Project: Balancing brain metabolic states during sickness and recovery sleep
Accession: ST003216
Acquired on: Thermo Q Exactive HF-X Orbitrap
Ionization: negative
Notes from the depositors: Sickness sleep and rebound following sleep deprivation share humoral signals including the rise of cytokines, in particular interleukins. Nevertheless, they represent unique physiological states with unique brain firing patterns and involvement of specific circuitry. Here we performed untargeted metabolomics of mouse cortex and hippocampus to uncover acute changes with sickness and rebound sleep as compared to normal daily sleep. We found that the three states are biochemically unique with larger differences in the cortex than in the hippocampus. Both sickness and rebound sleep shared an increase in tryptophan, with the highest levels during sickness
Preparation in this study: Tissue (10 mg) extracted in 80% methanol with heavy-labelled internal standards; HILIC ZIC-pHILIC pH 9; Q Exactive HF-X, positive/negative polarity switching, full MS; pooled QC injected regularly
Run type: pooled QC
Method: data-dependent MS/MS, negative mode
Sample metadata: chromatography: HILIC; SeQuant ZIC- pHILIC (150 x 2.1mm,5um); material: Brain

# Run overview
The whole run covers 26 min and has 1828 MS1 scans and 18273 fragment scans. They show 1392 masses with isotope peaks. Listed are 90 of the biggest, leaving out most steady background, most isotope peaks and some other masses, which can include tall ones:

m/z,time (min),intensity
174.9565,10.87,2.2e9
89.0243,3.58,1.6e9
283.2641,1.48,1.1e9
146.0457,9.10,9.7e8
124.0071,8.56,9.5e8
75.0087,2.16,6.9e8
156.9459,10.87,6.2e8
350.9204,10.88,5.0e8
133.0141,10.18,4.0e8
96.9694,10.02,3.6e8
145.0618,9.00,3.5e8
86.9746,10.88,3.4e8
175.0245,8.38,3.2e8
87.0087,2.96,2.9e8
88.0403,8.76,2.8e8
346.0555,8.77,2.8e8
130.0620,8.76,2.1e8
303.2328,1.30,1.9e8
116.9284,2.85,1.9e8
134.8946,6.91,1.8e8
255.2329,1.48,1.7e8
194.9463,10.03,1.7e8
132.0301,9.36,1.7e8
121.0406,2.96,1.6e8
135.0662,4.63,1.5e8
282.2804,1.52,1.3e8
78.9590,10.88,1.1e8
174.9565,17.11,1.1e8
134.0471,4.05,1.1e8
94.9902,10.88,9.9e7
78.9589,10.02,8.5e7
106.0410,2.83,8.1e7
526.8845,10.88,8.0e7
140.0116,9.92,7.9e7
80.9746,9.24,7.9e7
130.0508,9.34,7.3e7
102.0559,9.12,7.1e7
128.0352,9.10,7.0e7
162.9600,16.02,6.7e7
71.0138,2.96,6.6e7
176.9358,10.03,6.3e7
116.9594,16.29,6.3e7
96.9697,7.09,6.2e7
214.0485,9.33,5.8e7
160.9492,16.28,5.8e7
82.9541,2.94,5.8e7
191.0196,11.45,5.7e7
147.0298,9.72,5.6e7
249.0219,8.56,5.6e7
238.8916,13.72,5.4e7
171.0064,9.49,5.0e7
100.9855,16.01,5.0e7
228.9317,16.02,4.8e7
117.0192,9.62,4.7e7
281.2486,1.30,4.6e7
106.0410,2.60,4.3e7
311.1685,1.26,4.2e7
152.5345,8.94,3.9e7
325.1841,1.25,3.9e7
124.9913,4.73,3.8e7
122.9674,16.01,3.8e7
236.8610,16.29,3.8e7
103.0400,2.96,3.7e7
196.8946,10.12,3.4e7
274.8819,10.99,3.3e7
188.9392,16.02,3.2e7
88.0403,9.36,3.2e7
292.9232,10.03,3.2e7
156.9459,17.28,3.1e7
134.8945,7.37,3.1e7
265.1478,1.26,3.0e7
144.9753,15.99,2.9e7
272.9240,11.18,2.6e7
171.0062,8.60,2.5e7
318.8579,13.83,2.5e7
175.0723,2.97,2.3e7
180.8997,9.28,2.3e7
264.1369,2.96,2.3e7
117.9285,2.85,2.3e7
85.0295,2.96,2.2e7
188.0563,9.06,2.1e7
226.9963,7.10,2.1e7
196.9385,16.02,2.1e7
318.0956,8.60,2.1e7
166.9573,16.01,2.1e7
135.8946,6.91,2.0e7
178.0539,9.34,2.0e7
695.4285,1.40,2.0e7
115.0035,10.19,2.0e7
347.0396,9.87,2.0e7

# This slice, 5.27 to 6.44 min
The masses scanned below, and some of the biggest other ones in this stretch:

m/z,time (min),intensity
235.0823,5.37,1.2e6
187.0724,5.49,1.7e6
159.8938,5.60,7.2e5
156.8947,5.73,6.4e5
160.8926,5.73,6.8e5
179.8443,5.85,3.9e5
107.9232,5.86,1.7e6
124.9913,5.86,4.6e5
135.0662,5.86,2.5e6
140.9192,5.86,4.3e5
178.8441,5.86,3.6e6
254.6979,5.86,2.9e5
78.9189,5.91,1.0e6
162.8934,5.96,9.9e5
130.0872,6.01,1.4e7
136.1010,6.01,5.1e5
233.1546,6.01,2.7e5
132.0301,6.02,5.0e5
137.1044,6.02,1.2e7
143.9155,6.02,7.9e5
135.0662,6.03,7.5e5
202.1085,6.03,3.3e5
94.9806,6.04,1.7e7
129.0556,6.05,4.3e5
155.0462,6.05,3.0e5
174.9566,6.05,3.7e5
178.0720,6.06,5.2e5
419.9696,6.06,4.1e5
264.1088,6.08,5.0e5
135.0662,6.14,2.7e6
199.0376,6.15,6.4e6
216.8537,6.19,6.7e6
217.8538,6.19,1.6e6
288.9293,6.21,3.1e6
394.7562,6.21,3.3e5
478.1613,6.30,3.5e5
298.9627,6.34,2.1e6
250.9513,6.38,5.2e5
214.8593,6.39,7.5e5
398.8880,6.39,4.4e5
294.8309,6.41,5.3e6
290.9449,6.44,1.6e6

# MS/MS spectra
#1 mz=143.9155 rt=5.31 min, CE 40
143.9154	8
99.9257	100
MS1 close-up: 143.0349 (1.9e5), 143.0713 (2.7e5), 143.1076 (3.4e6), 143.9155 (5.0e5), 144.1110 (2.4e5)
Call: Likely inorganic or metal-containing ion.

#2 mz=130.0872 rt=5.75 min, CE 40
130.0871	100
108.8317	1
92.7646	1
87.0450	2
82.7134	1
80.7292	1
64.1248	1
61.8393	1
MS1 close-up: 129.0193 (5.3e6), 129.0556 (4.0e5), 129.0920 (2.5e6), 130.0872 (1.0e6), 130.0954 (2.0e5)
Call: The ion is C6H12NO2-. A better scan would help confirm this.

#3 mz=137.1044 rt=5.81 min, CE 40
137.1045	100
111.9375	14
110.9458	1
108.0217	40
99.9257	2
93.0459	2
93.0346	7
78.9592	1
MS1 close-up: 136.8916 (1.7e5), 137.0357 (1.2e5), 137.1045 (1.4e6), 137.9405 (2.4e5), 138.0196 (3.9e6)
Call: Unassigned.

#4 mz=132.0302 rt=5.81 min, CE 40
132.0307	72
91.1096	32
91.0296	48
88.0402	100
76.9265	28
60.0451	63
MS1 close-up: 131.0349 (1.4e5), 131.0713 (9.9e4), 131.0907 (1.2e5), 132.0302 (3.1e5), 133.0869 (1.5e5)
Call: The ion is C4H6NO4-.
Peak formulas, by exact mass:
- 132.0307: C4H6NO4- (precursor)
- 88.0402: C3H6NO2-
- 60.0451: C2H6NO-

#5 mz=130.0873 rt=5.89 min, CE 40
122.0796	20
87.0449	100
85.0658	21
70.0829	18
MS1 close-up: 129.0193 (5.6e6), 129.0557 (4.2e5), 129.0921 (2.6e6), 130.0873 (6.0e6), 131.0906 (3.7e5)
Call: Likely formula C6H13NO2 ([M-H]-, ion C6H12NO2-).
Peak formulas, by exact mass:
- 87.0449: C4H7O2-
- 85.0658: C5H9O-

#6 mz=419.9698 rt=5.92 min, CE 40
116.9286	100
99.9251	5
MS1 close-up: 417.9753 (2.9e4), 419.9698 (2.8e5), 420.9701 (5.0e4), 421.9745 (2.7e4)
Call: Likely inorganic or metal-containing ion.

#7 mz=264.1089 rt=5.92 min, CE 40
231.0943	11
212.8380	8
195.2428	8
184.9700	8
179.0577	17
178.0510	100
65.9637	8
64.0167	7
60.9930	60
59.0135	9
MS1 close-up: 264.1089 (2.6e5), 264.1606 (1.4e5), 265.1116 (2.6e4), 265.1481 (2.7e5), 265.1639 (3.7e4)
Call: Best ion formula, uncertain: C10H18NO7-.
Peak formulas, by exact mass:
- 179.0577: C9H9NO3-•
- 178.0510: C9H8NO3-
- 60.9930: CHO3-
- 59.0135: C2H3O2-

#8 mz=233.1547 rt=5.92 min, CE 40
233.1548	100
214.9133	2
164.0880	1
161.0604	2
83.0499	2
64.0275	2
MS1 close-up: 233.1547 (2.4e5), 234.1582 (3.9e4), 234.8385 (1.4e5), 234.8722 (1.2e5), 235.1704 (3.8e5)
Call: The ion is C15H21O2-.

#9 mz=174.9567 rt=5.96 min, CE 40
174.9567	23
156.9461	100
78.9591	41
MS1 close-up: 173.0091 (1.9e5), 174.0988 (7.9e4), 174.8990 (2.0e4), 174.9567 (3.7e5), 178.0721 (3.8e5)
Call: Tentatively Medronic acid, O=P(O)(O)CP(=O)(O)O or a related isomer (CH6O6P2, [M-H]-). Class: Organic phosphonic acids and derivatives.
Structure candidates for CH6O6P2 [M-H]-, most likely first:
- Medronic acid, O=P(O)(O)CP(=O)(O)O 0.46
- [hydroxy(hydroxymethyl)phosphoryl]phosphonic acid, O=P(O)(O)P(=O)(O)CO 0.04
- not listed 0.50
Peak formulas, by exact mass:
- 174.9567: CH5O6P2- (precursor)
- 156.9461: CH3O5P2-
- 78.9591: O3P-

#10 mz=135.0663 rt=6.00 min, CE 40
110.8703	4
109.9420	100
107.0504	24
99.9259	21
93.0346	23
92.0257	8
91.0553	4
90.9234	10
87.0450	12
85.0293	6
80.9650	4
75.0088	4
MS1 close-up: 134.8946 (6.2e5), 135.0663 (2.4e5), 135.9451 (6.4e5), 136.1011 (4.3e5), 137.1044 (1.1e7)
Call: The ion is C5H11O4-. The spectrum may be mixed.

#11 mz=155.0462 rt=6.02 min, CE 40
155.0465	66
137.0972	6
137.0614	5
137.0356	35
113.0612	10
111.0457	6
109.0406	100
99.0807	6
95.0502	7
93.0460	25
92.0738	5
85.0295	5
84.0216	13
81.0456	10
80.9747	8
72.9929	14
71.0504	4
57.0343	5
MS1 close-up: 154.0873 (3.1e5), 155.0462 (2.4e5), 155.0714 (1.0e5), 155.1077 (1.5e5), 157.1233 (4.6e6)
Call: The ion is C6H7N2O3-. Class: Azoles.
Peak formulas, by exact mass:
- 155.0465: C6H7N2O3- (precursor)
- 137.0356: C6H5N2O2-
- 109.0406: C5H5N2O-
- 93.0460: C5H5N2-
- 85.0295: C4H5O2-
- 81.0456: C4H5N2-
- 72.9929: C2HO3-
- 57.0343: C3H5O-

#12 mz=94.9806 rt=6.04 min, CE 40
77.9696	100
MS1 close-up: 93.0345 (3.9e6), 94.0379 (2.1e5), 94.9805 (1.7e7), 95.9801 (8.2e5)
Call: Best ion formula, uncertain: CH3O3S-. This spectrum alone may not be enough to confirm it. Some main peaks are unassigned, so the spectrum may be mixed.

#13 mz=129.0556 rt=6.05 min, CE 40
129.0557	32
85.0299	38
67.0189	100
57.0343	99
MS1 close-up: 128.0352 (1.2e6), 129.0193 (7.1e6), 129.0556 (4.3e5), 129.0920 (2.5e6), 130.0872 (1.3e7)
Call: The ion is C6H9O3-.
Peak formulas, by exact mass:
- 129.0557: C6H9O3- (precursor)
- 85.0299: C4H5O2-
- 67.0189: C4H3O-
- 57.0343: C3H5O-

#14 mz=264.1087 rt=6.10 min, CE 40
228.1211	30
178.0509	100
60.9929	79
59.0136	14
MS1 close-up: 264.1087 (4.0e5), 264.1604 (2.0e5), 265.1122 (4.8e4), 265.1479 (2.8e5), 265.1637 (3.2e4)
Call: Best ion formula, uncertain: C10H18NO7-.
Peak formulas, by exact mass:
- 178.0509: C9H8NO3-
- 60.9929: CHO3-
- 59.0136: C2H3O2-

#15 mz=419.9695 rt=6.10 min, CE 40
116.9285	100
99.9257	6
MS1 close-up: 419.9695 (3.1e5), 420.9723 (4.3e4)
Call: Likely inorganic or metal-containing ion.

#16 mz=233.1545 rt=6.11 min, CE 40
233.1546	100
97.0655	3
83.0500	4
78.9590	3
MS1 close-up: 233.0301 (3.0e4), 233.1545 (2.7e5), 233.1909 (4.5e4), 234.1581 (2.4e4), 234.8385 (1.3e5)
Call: The ion is C15H21O2-.
Peak formulas, by exact mass:
- 233.1546: C15H21O2- (precursor)
- 97.0655: C6H9O-
- 83.0500: C5H7O-

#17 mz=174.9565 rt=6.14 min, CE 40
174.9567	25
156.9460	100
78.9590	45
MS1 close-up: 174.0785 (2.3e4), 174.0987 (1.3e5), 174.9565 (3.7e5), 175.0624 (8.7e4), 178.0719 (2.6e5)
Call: Likely formula CH6O6P2 ([M-H]-, ion CH5O6P2-). Class: Organic phosphonic acids and derivatives.
Structure candidates for CH6O6P2 [M-H]-, most likely first:
- Medronic acid, O=P(O)(O)CP(=O)(O)O 0.50
- [hydroxy(hydroxymethyl)phosphoryl]phosphonic acid, O=P(O)(O)P(=O)(O)CO 0.05
- not listed 0.45
Peak formulas, by exact mass:
- 174.9567: CH5O6P2- (precursor)
- 156.9460: CH3O5P2-
- 78.9590: O3P-

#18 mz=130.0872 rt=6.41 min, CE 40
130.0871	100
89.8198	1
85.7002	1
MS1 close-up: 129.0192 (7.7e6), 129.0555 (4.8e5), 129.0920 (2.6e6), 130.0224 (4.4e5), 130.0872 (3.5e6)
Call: The ion is C6H12NO2-. A better scan would help confirm this.

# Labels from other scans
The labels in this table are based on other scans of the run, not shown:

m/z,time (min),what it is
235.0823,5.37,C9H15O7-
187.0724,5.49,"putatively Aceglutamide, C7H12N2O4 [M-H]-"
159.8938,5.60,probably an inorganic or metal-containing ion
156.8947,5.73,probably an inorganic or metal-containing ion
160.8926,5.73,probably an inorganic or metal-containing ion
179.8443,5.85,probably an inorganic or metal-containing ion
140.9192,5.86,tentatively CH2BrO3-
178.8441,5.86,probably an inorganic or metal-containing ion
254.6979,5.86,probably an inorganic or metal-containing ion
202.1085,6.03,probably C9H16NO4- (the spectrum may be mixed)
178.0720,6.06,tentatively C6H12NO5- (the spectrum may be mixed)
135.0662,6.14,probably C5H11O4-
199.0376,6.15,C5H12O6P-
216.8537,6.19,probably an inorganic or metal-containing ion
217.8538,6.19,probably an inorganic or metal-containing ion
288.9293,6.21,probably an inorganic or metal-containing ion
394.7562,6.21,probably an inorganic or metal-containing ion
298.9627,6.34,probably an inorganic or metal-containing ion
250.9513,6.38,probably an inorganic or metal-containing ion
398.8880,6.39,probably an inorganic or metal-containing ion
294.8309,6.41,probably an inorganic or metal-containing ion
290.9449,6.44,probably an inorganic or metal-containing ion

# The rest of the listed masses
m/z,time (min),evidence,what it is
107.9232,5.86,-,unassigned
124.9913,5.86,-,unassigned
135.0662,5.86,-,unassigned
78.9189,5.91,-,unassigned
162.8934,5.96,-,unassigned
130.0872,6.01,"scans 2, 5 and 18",probably C6H13NO2 [M-H]-
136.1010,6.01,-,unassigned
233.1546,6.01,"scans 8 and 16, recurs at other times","probably C15H21O2- (perhaps background, or a peak's tail)"
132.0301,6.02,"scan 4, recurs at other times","C4H6NO4- (perhaps background, or a peak's tail)"
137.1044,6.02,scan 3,unassigned
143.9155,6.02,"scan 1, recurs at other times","probably an inorganic or metal-containing ion (perhaps background, or a peak's tail)"
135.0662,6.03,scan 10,probably C5H11O4- (the spectrum may be mixed)
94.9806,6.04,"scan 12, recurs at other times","tentatively CH3O3S- (the spectrum may be mixed) (perhaps background, or a peak's tail)"
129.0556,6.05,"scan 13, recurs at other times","C6H9O3- (perhaps background, or a peak's tail)"
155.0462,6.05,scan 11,C6H7N2O3-
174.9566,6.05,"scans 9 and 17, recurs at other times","tentatively Medronic acid or an isomer, CH6O6P2 [M-H]- (perhaps background, or a peak's tail)"
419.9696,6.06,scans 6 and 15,probably an inorganic or metal-containing ion
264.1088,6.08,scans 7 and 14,tentatively C10H18NO7-
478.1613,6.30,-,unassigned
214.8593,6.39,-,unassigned